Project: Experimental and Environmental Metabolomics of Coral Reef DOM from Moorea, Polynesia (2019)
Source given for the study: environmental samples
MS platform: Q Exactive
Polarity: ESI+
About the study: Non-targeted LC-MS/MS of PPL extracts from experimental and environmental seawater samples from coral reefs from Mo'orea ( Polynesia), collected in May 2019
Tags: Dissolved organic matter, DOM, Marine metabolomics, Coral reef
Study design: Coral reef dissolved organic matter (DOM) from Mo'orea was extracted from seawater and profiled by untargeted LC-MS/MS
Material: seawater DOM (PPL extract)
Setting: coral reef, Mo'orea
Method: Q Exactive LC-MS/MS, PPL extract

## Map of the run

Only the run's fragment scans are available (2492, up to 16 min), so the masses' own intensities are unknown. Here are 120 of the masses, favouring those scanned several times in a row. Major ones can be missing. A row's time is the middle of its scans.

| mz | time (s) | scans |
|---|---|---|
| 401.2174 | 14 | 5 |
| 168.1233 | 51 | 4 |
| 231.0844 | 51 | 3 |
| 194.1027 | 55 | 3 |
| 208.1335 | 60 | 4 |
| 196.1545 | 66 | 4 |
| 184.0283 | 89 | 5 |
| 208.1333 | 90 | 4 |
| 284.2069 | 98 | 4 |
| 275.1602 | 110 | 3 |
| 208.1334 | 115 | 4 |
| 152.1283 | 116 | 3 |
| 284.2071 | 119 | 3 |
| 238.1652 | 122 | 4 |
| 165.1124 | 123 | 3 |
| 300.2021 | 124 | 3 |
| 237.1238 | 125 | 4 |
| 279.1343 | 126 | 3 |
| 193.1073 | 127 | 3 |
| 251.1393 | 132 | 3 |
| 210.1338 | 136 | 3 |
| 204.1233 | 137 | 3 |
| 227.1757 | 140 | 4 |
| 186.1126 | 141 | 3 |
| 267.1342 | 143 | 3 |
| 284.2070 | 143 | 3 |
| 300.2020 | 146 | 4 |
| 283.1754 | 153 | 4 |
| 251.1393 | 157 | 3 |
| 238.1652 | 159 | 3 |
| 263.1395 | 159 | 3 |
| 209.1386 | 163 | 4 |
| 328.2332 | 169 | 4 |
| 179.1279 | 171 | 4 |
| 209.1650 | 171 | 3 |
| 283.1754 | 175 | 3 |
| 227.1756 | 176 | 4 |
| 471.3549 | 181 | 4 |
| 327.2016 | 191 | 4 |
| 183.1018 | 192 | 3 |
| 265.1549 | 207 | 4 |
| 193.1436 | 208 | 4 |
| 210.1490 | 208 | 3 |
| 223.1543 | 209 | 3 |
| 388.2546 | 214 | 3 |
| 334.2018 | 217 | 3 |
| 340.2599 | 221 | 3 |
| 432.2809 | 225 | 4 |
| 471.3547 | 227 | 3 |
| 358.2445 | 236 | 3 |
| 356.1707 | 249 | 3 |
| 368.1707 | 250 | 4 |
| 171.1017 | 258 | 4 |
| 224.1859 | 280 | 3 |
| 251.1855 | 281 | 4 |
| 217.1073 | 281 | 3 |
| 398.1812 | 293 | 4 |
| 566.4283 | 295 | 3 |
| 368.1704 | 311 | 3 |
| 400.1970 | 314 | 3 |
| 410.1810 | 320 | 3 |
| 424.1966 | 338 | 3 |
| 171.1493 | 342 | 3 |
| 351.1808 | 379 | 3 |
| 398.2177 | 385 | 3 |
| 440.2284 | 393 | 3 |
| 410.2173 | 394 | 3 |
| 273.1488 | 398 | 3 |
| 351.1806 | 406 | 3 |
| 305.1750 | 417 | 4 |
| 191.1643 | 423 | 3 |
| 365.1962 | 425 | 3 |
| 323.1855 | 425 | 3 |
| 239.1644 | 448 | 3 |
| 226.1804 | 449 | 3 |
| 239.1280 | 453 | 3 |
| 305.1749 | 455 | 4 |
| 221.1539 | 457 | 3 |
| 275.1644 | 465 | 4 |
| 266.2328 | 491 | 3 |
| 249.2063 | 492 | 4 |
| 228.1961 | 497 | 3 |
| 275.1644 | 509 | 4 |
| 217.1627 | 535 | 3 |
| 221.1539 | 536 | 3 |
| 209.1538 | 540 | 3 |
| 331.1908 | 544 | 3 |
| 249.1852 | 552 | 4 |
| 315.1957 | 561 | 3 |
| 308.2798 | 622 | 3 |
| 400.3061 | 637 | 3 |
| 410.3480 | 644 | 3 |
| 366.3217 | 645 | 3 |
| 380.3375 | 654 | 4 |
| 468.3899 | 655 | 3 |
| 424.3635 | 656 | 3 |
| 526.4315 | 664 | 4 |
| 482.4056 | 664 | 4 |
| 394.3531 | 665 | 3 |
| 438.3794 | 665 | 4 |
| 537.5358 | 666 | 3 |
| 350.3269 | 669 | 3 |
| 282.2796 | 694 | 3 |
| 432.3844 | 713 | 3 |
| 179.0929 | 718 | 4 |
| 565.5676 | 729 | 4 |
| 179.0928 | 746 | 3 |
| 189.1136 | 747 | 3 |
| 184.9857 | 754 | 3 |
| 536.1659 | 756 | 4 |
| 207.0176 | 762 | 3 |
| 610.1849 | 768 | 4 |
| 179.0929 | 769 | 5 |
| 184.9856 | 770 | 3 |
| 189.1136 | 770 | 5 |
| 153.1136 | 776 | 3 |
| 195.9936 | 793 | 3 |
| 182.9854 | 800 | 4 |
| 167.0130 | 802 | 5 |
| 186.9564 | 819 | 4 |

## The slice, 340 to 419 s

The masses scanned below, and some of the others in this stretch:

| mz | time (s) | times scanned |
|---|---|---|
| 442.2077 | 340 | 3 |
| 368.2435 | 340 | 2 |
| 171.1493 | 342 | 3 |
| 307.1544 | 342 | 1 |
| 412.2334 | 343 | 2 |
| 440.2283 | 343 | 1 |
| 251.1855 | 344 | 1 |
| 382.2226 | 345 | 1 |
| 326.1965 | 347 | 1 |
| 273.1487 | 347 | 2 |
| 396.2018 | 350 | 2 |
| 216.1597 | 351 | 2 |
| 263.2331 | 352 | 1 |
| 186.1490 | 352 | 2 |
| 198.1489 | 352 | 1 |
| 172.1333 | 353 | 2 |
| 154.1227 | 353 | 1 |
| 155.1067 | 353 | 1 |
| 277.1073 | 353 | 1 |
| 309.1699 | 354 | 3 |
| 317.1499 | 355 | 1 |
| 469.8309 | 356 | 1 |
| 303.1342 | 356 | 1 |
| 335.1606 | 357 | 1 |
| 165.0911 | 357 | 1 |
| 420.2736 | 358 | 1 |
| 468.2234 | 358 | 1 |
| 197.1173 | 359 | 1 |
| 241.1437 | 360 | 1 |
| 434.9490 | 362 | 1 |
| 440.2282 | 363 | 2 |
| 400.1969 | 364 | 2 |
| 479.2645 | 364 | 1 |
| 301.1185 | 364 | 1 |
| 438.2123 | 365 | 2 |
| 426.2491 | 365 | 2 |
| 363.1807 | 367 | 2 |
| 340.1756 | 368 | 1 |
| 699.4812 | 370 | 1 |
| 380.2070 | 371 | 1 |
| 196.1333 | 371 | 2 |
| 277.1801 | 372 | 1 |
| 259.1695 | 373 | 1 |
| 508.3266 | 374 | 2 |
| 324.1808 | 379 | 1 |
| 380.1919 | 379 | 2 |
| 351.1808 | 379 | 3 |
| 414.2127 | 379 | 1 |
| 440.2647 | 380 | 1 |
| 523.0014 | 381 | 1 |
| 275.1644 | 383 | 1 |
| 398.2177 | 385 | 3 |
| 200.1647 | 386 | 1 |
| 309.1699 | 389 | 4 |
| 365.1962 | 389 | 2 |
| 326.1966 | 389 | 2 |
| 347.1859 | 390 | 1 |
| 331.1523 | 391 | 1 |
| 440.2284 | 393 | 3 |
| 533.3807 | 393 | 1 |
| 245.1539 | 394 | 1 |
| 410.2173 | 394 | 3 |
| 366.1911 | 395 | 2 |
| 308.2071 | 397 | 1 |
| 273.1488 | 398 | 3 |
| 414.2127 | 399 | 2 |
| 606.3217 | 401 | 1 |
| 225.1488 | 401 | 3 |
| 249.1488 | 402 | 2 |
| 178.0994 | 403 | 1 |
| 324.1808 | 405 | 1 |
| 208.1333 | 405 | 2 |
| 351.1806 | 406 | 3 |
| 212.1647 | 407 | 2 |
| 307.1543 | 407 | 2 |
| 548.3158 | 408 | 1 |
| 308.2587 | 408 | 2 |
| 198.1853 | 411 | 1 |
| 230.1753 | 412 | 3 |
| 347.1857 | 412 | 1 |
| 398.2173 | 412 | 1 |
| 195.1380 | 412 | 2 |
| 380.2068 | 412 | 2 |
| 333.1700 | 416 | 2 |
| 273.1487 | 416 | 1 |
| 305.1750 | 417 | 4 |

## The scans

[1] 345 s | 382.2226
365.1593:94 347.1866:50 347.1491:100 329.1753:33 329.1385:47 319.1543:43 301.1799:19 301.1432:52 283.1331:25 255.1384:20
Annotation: Ion C20H32NO6+, likely [M+NH4]+ of C20H28O6; structure open. (p = 0.89).
Peaks:
255.1384 = C17H19O2+
283.1331 = C18H19O3+
301.1432 = C18H21O4+
301.1799 = C19H25O3+
319.1543 = C18H23O5+
329.1753 = C20H25O4+ (loss of 2 H2O + NH3)
347.1866 = C20H27O5+ (loss of H2O + NH3)

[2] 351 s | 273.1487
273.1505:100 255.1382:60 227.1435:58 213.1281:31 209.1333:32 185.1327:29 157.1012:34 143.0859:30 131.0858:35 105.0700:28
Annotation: Ion formula C17H21O3+; adduct and structure open. (p = 0.99).
Peaks:
105.0700 = C8H9+ (loss of C9H12O3)
131.0858 = C10H11+ (loss of C7H10O3)
143.0859 = C11H11+ (loss of C6H10O3)
157.1012 = C12H13+ (loss of C5H8O3)
185.1327 = C14H17+ (loss of C3H4O3)
209.1333 = C16H17+ (loss of CH2O2 + H2O)
213.1281 = C15H17O+ (loss of C2H4O2)
227.1435 = C16H19O+ (loss of CH2O2)
255.1382 = C17H19O2+ (loss of H2O)
273.1505 = precursor

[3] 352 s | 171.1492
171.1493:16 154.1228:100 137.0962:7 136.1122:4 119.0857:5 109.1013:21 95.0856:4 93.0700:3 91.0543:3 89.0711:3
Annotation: Ion C9H19N2O+, likely [M+H]+ of C9H18N2O; structure open. (p = 0.73).
Peaks:
95.0856 = C7H11+ (loss of C2H8N2O)
109.1013 = C8H13+ (loss of CH6N2O)
154.1228 = C9H16NO+ (loss of NH3)
171.1493 = precursor
Chance of each structure for C9H18N2O [M+H]+:
0.18 2-[1-(aminomethyl)cyclohexyl]acetamide, NCC1(CC(N)=O)CCCCC1
0.03 7-(3-aminopropyl)azepan-2-one, NCCCC1CCCCC(=O)N1
0.79 other

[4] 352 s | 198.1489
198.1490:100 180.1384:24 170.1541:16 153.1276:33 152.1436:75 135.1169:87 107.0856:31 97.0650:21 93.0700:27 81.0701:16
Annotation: Ion formula C11H20NO2+; adduct and structure open. (p = 1.00).
Peaks:
81.0701 = C6H9+ (loss of C5H11NO2)
93.0700 = C7H9+ (loss of C4H11NO2)
97.0650 = C6H9O+ (loss of C5H11NO)
107.0856 = C8H11+ (loss of C3H9NO2)
135.1169 = C10H15+ (loss of CH5NO2)
152.1436 = C10H18N+ (loss of CH2O2)
153.1276 = C10H17O+ (loss of CH3NO)
170.1541 = C10H20NO+ (loss of CO)
180.1384 = C11H18NO+ (loss of H2O)
198.1490 = precursor

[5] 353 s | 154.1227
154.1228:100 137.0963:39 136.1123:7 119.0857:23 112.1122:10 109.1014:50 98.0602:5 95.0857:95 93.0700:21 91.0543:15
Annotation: Ion formula C9H16NO+; adduct and structure open. (p = 1.00).
Peaks:
91.0543 = C7H7+
93.0700 = C7H9+ (loss of C2H7NO)
95.0857 = C7H11+ (loss of C2H5NO)
98.0602 = C5H8NO+ (loss of C4H8)
109.1014 = C8H13+ (loss of CH3NO)
112.1122 = C7H14N+ (loss of C2H2O)
119.0857 = C9H11+ (loss of H2O + NH3)
136.1123 = C9H14N+ (loss of H2O)
137.0963 = C9H13O+ (loss of NH3)
154.1228 = precursor

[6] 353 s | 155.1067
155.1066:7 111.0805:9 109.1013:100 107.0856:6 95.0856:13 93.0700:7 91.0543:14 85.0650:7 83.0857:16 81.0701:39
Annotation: Ion formula C9H15O2+; adduct and structure open. (p = 1.00).
Peaks:
81.0701 = C6H9+ (loss of C3H6O2)
83.0857 = C6H11+ (loss of C3H4O2)
85.0650 = C5H9O+ (loss of C4H6O)
91.0543 = C7H7+
93.0700 = C7H9+ (loss of C2H6O2)
95.0856 = C7H11+ (loss of C2H4O2)
107.0856 = C8H11+ (loss of CH4O2)
109.1013 = C8H13+ (loss of CH2O2)
111.0805 = C7H11O+ (loss of C2H4O)
155.1066 = precursor

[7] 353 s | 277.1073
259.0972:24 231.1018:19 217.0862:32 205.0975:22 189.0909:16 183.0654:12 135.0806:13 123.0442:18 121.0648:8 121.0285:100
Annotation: Ion C15H17O5+, likely [M+H]+ of C15H16O5; structure open. (p = 0.90).
Peaks:
121.0285 = C7H5O2+ (loss of C8H12O3)
121.0648 = C8H9O+ (loss of C7H8O4)
123.0442 = C7H7O2+ (loss of C8H10O3)
135.0806 = C9H11O+ (loss of C6H6O4)
183.0654 = C9H11O4+ (loss of C6H6O)
189.0909 = C12H13O2+ (loss of C3H4O3)
217.0862 = C13H13O3+ (loss of C2H4O2)
231.1018 = C14H15O3+ (loss of CH2O2)
259.0972 = C15H15O4+ (loss of H2O)

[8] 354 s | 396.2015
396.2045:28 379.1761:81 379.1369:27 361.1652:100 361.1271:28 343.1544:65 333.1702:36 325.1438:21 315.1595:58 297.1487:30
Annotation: Ion C20H30NO7+, likely [M+NH4]+ of C20H26O7; structure open. (p = 0.98).
Peaks:
297.1487 = C19H21O3+
315.1595 = C19H23O4+
325.1438 = C20H21O4+
333.1702 = C19H25O5+ (loss of CH5NO2)
343.1544 = C20H23O5+ (loss of 2 H2O + NH3)
361.1652 = C20H25O6+ (loss of H2O + NH3)
379.1761 = C20H27O7+ (loss of NH3)
396.2045 = precursor

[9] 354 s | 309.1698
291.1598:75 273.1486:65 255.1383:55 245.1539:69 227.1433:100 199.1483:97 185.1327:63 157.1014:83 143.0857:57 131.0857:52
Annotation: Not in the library, but it fragments like Artemisitene (C=C1C(=O)OC2OC3(C)CCC4C(C)CCC1C24OO3) offset by +28.0313 = +C2H4. Likely C17H24O5, observed as [M+H]+. The link is tentative.
Peaks:
131.0857 = C10H11+ (loss of C7H14O5)
143.0857 = C11H11+ (loss of C6H14O5)
157.1014 = C12H13+ (loss of C5H12O5)
185.1327 = C14H17+ (loss of C3H8O5)
199.1483 = C15H19+ (loss of C2H6O5)
227.1433 = C16H19O+
245.1539 = C16H21O2+ (loss of CH2O2 + H2O)
255.1383 = C17H19O2+ (loss of 3 H2O)
273.1486 = C17H21O3+ (loss of 2 H2O)
291.1598 = C17H23O4+ (loss of H2O)

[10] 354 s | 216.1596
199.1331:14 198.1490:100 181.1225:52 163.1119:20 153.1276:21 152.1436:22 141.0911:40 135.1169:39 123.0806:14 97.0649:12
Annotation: Ion C11H22NO3+, likely [M+H]+ of C11H21NO3; structure open. (p = 0.97).
Peaks:
97.0649 = C6H9O+ (loss of C5H13NO2)
123.0806 = C8H11O+
135.1169 = C10H15+
141.0911 = C8H13O2+ (loss of C3H9NO)
152.1436 = C10H18N+ (loss of CH2O2 + H2O)
153.1276 = C10H17O+ (loss of CH5NO2)
163.1119 = C11H15O+ (loss of 2 H2O + NH3)
181.1225 = C11H17O2+ (loss of H2O + NH3)
198.1490 = C11H20NO2+ (loss of H2O)
199.1331 = C11H19O3+ (loss of NH3)
Chance of each structure for C11H21NO3 [M+H]+:
0.19 11-amino-11-oxoundecanoic acid, NC(=O)CCCCCCCCCC(=O)O (in silico)
0.03 11-amino-2-oxoundecanoic acid, NCCCCCCCCCC(=O)C(=O)O
0.78 other

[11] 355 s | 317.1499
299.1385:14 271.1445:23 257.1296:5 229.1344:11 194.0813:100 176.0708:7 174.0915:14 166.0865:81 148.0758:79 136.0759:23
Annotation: Ion C17H21N2O4+, likely [M+H]+ of C17H20N2O4; structure open. (p = 0.85).
Peaks:
136.0759 = C8H10NO+ (loss of C9H11NO3)
148.0758 = C9H10NO+ (loss of C8H11NO3)
166.0865 = C9H12NO2+ (loss of C8H9NO2)
174.0915 = C11H12NO+ (loss of C6H9NO3)
176.0708 = C10H10NO2+ (loss of C7H11NO2)
194.0813 = C10H12NO3+ (loss of C7H9NO)
229.1344 = C14H17N2O+ (loss of C3H4O3)
257.1296 = C15H17N2O2+ (loss of C2H4O2)
271.1445 = C16H19N2O2+ (loss of CH2O2)
299.1385 = C17H19N2O3+ (loss of H2O)
Chance of each structure for C17H20N2O4 [M+H]+:
0.13 Cc1c(C=O)[nH]c(Cc2[nH]c(C=O)c(C)c2CCC(=O)O)c1C (in silico)
0.03 Cc1c(C=O)[nH]c(Cc2[nH]c(C=O)c(CCC(=O)O)c2C)c1C (in silico)
0.84 other

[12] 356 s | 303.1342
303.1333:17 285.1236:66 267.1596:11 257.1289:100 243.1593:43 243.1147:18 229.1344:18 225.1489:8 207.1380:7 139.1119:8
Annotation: Ion formula C16H19N2O4+; adduct and structure open. (p = 1.00).
Peaks:
139.1119 = C9H15O+ (loss of C7H4N2O3)
207.1380 = C13H19O2+ (loss of C3N2O2)
229.1344 = C14H17N2O+ (loss of C2H2O3)
257.1289 = C15H17N2O2+ (loss of CH2O2)
285.1236 = C16H17N2O3+ (loss of H2O)
303.1333 = precursor

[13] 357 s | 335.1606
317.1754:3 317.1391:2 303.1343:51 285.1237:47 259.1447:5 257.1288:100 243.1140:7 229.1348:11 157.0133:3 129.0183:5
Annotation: Ion C17H23N2O5+, likely [M+H]+ of C17H22N2O5; structure open. (p = 0.91).
Peaks:
129.0183 = C5H5O4+
243.1140 = C14H15N2O2+ (loss of C3H8O3)
257.1288 = C15H17N2O2+ (loss of C2H6O3)
259.1447 = C15H19N2O2+ (loss of C2H4O3)
285.1237 = C16H17N2O3+
303.1343 = C16H19N2O4+ (loss of CH4O)

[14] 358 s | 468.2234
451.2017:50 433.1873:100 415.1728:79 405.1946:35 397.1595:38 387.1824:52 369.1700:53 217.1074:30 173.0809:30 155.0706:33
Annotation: Ion formula C23H34NO9+; adduct and structure open. (p = 1.00).
Peaks:
155.0706 = C8H11O3+
173.0809 = C8H13O4+
217.1074 = C10H17O5+
369.1700 = C22H25O5+
433.1873 = C23H29O8+ (loss of H2O + NH3)

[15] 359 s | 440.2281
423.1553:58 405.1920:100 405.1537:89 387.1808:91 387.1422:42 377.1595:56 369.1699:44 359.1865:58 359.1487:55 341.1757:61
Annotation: Ion C22H34NO8+, likely [M+NH4]+ of C22H30O8; structure open. (p = 0.91).
Peaks:
341.1757 = C21H25O4+
359.1487 = C20H23O6+
359.1865 = C21H27O5+
369.1699 = C22H25O5+
377.1595 = C20H25O7+
387.1808 = C22H27O6+ (loss of 2 H2O + NH3)
405.1920 = C22H29O7+ (loss of H2O + NH3)

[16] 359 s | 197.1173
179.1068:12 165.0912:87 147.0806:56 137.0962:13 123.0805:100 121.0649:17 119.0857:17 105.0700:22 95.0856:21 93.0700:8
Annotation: Ion formula C11H17O3+; adduct and structure open. (p = 1.00).
Peaks:
93.0700 = C7H9+ (loss of C4H8O3)
95.0856 = C7H11+ (loss of C4H6O3)
105.0700 = C8H9+ (loss of C3H8O3)
119.0857 = C9H11+ (loss of C2H6O3)
121.0649 = C8H9O+ (loss of C3H8O2)
123.0805 = C8H11O+ (loss of C3H6O2)
137.0962 = C9H13O+ (loss of C2H4O2)
147.0806 = C10H11O+
165.0912 = C10H13O2+ (loss of CH4O)
179.1068 = C11H15O2+ (loss of H2O)

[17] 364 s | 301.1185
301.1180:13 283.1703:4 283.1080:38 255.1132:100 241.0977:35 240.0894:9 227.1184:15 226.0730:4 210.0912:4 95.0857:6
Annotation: Ion C16H17N2O4+, likely [M+H]+ of C16H16N2O4; structure open. (p = 0.82).
Peaks:
95.0857 = C7H11+
227.1184 = C14H15N2O+ (loss of C2H2O3)
241.0977 = C14H13N2O2+ (loss of C2H4O2)
255.1132 = C15H15N2O2+ (loss of CH2O2)
283.1080 = C16H15N2O3+ (loss of H2O)
301.1180 = precursor
Chance of each structure for C16H16N2O4 [M+H]+:
0.05 C=CC1=C(C)C(=CC2=C(C)C(=CCC(=O)O)C(=O)N2)NC1=O (in silico)
0.05 C=CC1=C(C)C(=O)NC1=CC1=C(C)C(=CCC(=O)O)C(=O)N1 (in silico)
0.90 other

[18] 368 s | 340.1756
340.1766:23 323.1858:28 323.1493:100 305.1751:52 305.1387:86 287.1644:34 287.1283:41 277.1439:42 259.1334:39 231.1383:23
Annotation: Ion C17H26NO6+, likely [M+NH4]+ of C17H22O6; structure open. (p = 0.98).
Peaks:
231.1383 = C15H19O2+ (loss of C2H7NO4)
259.1334 = C16H19O3+
277.1439 = C16H21O4+ (loss of CH5NO2)
287.1283 = C17H19O4+ (loss of 2 H2O + NH3)
305.1387 = C17H21O5+ (loss of H2O + NH3)
323.1493 = C17H23O6+ (loss of NH3)
340.1766 = precursor

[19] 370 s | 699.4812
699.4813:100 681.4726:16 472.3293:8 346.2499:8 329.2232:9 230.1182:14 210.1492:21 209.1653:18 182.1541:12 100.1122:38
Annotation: Ion formula probably C38H63N6O6+. (p = 0.56).
Peaks:
100.1122 = C6H14N+
182.1541 = C11H20NO+
209.1653 = C12H21N2O+
210.1492 = C12H20NO2+
230.1182 = C14H16NO2+
329.2232 = C20H29N2O2+
346.2499 = C20H32N3O2+
472.3293 = C26H42N5O3+
681.4726 = C38H61N6O5+ (loss of H2O)
699.4813 = precursor

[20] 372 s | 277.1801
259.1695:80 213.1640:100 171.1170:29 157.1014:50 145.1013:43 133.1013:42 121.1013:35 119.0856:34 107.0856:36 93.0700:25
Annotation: Level 3: related to the [M+H]+ ion of Haageanolide, C=C1C(=O)OC2C=C(C)CCC=C(C)C(O)CC12, with +C2H4 (+28.0313 Da). That gives C17H24O3 ([M+H]+). The formula is firmer than the structure.
Peaks:
93.0700 = C7H9+ (loss of C10H16O3)
107.0856 = C8H11+ (loss of C9H14O3)
119.0856 = C9H11+ (loss of C8H14O3)
157.1014 = C12H13+ (loss of C5H12O3)
171.1170 = C13H15+ (loss of C4H10O3)
213.1640 = C16H21+ (loss of CH2O2 + H2O)
259.1695 = C17H23O2+ (loss of H2O)

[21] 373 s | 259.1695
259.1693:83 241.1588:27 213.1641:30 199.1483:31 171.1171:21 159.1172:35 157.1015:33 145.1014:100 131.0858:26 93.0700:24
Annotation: Elutes with scan 20, and together they fit one molecule, C17H24O3, as [M+H]+ there and [M+H-H2O]+ here. So this ion is probably C17H23O2+.
Peaks:
93.0700 = C7H9+ (loss of C10H14O2)
131.0858 = C10H11+ (loss of C7H12O2)
157.1015 = C12H13+ (loss of C5H10O2)
159.1172 = C12H15+ (loss of C5H8O2)
171.1171 = C13H15+ (loss of C4H8O2)
199.1483 = C15H19+ (loss of C2H4O2)
213.1641 = C16H21+ (loss of CH2O2)
241.1588 = C17H21O+ (loss of H2O)
259.1693 = precursor

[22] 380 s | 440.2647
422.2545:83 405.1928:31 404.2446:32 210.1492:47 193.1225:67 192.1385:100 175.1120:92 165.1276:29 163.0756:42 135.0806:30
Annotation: Ion formula C23H38NO7+; adduct and structure open. (p = 0.99).
Peaks:
135.0806 = C9H11O+
163.0756 = C10H11O2+
165.1276 = C11H17O+
175.1120 = C12H15O+
192.1385 = C12H18NO+
193.1225 = C12H17O2+
210.1492 = C12H20NO2+
404.2446 = C23H34NO5+ (loss of 2 H2O)
422.2545 = C23H36NO6+ (loss of H2O)

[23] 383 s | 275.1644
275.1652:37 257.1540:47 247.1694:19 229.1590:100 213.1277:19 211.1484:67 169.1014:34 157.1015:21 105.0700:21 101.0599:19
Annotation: Level 3: related to the [M+H]+ ion of Damsin, C=C1C(=O)OC2C1CCC(C)C1CCC(=O)C12C, with +C2H2 (+26.0157 Da). So [M+H]+ of C17H22O3. The scaffold is a hypothesis.
Peaks:
105.0700 = C8H9+ (loss of C9H14O3)
157.1015 = C12H13+ (loss of C5H10O3)
169.1014 = C13H13+ (loss of C4H10O3)
211.1484 = C16H19+ (loss of CH2O2 + H2O)
213.1277 = C15H17O+ (loss of C2H6O2)
229.1590 = C16H21O+ (loss of CH2O2)
257.1540 = C17H21O2+ (loss of H2O)
275.1652 = precursor

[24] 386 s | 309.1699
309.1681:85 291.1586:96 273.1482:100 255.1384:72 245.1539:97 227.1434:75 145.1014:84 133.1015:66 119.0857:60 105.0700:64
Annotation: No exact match. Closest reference: Verrucarol, CC1=CC2OC3CC(O)C(C)(C2(CO)CC1)C31CO1 ([M+H]+ 267.1591), shifted by +42.0106 (+C2H2O). So [M+H]+ of C17H24O5. The formula is firmer than the structure.
Peaks:
105.0700 = C8H9+
119.0857 = C9H11+ (loss of C8H14O5)
227.1434 = C16H19O+
245.1539 = C16H21O2+ (loss of CH2O2 + H2O)
255.1384 = C17H19O2+ (loss of 3 H2O)
273.1482 = C17H21O3+ (loss of 2 H2O)
291.1586 = C17H23O4+ (loss of H2O)
309.1681 = precursor

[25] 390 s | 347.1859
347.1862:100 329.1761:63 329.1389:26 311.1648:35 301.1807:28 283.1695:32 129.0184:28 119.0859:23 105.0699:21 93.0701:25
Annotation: Ion formula C20H27O5+; adduct and structure open. (p = 1.00).
Peaks:
93.0701 = C7H9+
105.0699 = C8H9+
119.0859 = C9H11+
129.0184 = C5H5O4+
283.1695 = C19H23O2+ (loss of CH2O2 + H2O)
301.1807 = C19H25O3+ (loss of CH2O2)
311.1648 = C20H23O3+ (loss of 2 H2O)
347.1862 = precursor
Chance of each structure for C20H28O6 [M+H-H2O]+:
0.14 Amarolide, CC1CC(O)C(=O)C2(C)C1CC1OC(=O)CC3C(C)C(=O)C(O)C2C13C
0.86 other

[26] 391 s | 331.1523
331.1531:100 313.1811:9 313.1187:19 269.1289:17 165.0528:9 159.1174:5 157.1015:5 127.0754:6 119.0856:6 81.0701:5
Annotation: Low-mass fragments fit 159.1174 C12H15+, 157.1015 C12H13+, 127.0754 C7H11O2+, 119.0856 C9H11+, 81.0701 C6H9+.

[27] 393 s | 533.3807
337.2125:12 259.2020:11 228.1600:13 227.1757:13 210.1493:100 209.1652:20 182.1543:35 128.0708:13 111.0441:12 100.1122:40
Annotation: Low-mass fragments fit 128.0708 C6H10NO2+, 111.0441 C6H7O2+, 100.1122 C6H14N+. Candidate ion formulas, none certain: C27H53N2O8+ 0.10.

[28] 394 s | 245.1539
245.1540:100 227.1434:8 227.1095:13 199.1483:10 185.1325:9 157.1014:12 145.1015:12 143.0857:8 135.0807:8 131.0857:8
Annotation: Ion formula C16H21O2+; adduct and structure open. (p = 1.00).
Peaks:
131.0857 = C10H11+ (loss of C6H10O2)
135.0807 = C9H11O+ (loss of C7H10O)
143.0857 = C11H11+ (loss of C5H10O2)
157.1014 = C12H13+ (loss of C4H8O2)
185.1325 = C14H17+ (loss of C2H4O2)
199.1483 = C15H19+ (loss of CH2O2)
227.1434 = C16H19O+ (loss of H2O)
245.1540 = precursor

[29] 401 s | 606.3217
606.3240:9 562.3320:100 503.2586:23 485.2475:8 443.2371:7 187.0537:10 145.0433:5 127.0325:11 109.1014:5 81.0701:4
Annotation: Mass differences fit CO2 to 562.3320. Candidate ion formulas, none certain: C31H48N3O7S+ 0.60. If C31H48N3O7S+: fragments: 562.3320 C30H48N3O5S+, 503.2586 C27H39N2O5S+, 485.2475 C27H37N2O4S+, 443.2371 C25H35N2O3S+, 145.0433 C5H9N2OS+, 127.0325 C5H7N2S+, 109.1014 C8H13+, 81.0701 C6H9+.

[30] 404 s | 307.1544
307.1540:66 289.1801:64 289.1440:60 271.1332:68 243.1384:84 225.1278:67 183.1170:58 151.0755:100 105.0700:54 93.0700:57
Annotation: Ion formula C17H23O5+; adduct and structure open. (p = 1.00).
Peaks:
93.0700 = C7H9+
105.0700 = C8H9+
151.0755 = C9H11O2+ (loss of C8H12O3)
183.1170 = C14H15+ (loss of C3H8O5)
225.1278 = C16H17O+
243.1384 = C16H19O2+ (loss of CH2O2 + H2O)
271.1332 = C17H19O3+ (loss of 2 H2O)
289.1440 = C17H21O4+ (loss of H2O)
307.1540 = precursor

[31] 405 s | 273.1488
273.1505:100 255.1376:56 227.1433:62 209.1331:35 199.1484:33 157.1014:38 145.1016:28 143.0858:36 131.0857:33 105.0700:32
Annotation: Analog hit: 7alpha-Hydroxydehydrocostus lactone | C=C1CCC2(O)C(=C)C(=O)OC2C2C(=C)CCC12 | [M+H]+ | delta +26.0157 | +C2H2. Formula C17H20O3, [M+H]+. The link is tentative.
Peaks:
105.0700 = C8H9+ (loss of C9H12O3)
131.0857 = C10H11+ (loss of C7H10O3)
143.0858 = C11H11+ (loss of C6H10O3)
157.1014 = C12H13+ (loss of C5H8O3)
199.1484 = C15H19+ (loss of C2H2O3)
209.1331 = C16H17+ (loss of CH2O2 + H2O)
227.1433 = C16H19O+ (loss of CH2O2)
255.1376 = C17H19O2+ (loss of H2O)
273.1505 = precursor

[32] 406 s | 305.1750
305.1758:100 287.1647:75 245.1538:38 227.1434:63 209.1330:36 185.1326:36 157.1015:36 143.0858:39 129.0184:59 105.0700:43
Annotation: Ion formula C18H25O4+; adduct and structure open. (p = 1.00).
Peaks:
105.0700 = C8H9+
129.0184 = C5H5O4+ (loss of C13H20)
143.0858 = C11H11+ (loss of C7H14O4)
157.1015 = C12H13+ (loss of C6H12O4)
185.1326 = C14H17+ (loss of C4H8O4)
209.1330 = C16H17+
227.1434 = C16H19O+ (loss of C2H6O3)
245.1538 = C16H21O2+ (loss of C2H4O2)
287.1647 = C18H23O3+ (loss of H2O)
305.1758 = precursor

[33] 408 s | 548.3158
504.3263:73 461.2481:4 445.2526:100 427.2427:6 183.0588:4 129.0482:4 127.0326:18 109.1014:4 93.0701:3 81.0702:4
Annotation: Ion formula probably C29H46N3O5S+. (p = 0.59).
Peaks:
81.0702 = C6H9+
127.0326 = C5H7N2S+
129.0482 = C5H9N2S+
183.0588 = C8H11N2OS+
427.2427 = C25H35N2O2S+ (loss of C4H11NO3)
445.2526 = C25H37N2O3S+ (loss of C4H9NO2)
504.3263 = C28H46N3O3S+ (loss of CO2)

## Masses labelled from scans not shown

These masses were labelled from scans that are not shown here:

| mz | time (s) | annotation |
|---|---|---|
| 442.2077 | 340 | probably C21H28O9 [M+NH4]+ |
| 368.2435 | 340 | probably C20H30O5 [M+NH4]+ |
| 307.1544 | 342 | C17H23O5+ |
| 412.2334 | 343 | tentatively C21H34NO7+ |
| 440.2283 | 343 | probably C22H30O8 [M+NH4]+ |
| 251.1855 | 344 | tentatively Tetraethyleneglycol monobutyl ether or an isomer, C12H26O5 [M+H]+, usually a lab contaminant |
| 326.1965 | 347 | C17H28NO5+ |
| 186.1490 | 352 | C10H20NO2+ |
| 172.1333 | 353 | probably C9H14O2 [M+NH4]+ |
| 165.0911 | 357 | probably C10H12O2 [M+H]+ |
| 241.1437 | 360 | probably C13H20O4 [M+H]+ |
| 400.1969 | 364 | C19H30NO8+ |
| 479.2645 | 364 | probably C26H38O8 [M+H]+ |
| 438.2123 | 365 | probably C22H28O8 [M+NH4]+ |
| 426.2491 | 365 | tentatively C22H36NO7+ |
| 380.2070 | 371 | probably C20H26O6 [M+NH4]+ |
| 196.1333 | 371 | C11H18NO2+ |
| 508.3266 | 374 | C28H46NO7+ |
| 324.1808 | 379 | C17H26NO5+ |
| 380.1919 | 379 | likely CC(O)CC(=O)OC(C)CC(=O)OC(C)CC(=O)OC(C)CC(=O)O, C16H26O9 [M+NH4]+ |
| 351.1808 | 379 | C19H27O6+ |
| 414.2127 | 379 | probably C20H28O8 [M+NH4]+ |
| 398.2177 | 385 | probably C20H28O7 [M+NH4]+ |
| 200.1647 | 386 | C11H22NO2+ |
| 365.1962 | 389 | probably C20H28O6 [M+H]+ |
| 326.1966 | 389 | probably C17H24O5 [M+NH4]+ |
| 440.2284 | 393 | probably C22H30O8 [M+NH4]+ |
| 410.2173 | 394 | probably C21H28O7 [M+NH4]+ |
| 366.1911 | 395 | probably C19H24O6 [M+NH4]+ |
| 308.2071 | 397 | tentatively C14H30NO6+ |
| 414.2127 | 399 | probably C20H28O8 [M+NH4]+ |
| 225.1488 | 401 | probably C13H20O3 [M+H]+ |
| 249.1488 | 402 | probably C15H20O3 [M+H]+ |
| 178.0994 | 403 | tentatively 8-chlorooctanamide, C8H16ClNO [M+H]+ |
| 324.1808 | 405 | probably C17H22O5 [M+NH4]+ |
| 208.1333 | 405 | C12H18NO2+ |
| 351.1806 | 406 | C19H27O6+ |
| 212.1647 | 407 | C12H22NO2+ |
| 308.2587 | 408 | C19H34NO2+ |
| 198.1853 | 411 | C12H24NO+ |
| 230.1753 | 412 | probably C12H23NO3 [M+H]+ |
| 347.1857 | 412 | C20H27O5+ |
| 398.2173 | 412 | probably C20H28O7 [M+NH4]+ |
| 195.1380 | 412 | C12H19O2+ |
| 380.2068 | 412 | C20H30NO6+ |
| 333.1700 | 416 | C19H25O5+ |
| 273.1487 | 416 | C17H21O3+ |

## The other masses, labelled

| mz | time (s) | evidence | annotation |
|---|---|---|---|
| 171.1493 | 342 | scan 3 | probably C9H18N2O [M+H]+ |
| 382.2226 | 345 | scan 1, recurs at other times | probably C20H28O6 [M+NH4]+ (perhaps background, or a peak's tail) |
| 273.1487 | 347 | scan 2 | C17H21O3+ |
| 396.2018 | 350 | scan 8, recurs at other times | probably C20H26O7 [M+NH4]+ (perhaps background, or a peak's tail) |
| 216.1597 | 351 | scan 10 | probably C11H21NO3 [M+H]+ |
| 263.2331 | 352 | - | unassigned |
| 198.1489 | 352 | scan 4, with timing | probably [M+H-H2O]+ of the molecule that gives 216.1597 (C11H21NO3) |
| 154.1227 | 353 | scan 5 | C9H16NO+ |
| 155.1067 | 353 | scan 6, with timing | probably [M+H]+ of the molecule that gives 172.1333 (C9H14O2) |
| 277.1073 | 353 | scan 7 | probably C15H16O5 [M+H]+ |
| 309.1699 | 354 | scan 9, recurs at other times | probably C17H24O5 [M+H]+ (perhaps background, or a peak's tail) |
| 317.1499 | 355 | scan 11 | probably C17H20N2O4 [M+H]+ |
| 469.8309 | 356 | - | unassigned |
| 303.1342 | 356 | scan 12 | C16H19N2O4+ |
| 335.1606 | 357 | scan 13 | probably C17H22N2O5 [M+H]+ |
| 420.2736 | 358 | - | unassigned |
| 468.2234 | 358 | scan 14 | C23H34NO9+ |
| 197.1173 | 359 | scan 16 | C11H17O3+ |
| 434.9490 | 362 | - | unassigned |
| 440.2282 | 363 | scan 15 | probably C22H30O8 [M+NH4]+ |
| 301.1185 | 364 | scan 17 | probably C16H16N2O4 [M+H]+ |
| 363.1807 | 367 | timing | probably [M+H]+ of the molecule that gives 380.2070 (C20H26O6) |
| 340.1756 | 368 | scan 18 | probably C17H22O6 [M+NH4]+ |
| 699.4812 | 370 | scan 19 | tentatively C38H63N6O6+ |
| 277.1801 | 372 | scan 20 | probably C17H24O3 [M+H]+ |
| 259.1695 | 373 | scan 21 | C17H23O2+ |
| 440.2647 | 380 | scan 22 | C23H38NO7+ |
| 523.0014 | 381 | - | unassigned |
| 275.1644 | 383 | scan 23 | probably C17H22O3 [M+H]+ |
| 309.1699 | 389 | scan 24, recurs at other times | probably C17H24O5 [M+H]+ (perhaps background, or a peak's tail) |
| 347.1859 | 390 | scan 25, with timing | probably [M+H-H2O]+ of the molecule that gives 365.1962 (C20H28O6) |
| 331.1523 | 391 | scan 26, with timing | probably [M+Na]+ of the molecule that gives 326.1966 (C17H24O5) |
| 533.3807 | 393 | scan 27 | unassigned |
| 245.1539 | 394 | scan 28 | C16H21O2+ |
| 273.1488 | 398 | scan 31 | probably C17H20O3 [M+H]+ |
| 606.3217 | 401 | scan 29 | unassigned |
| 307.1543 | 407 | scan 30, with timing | probably [M+H]+ of the molecule that gives 324.1808 (C17H22O5) |
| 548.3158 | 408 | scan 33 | tentatively C29H46N3O5S+ |
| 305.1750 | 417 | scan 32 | C18H25O4+ |

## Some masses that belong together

- At 351 s, 2 masses probably come from one molecule, C11H21NO3: 216.1597 [M+H]+ and 198.1489 [M+H-H2O]+.
- At 353 s, 2 masses probably come from one molecule, C9H14O2: 172.1333 [M+NH4]+ and 155.1067 [M+H]+.
- At 371 s, 2 masses probably come from one molecule, C20H26O6: 380.2070 [M+NH4]+ and 363.1807 [M+H]+.
- At 389 s, 2 masses probably come from one molecule, C20H28O6: 365.1962 [M+H]+ and 347.1859 [M+H-H2O]+.
- At 389 s, 2 masses probably come from one molecule, C17H24O5: 326.1966 [M+NH4]+ and 331.1523 [M+Na]+.
- At 405 s, 2 masses probably come from one molecule, C17H22O5: 324.1808 [M+NH4]+ and 307.1543 [M+H]+.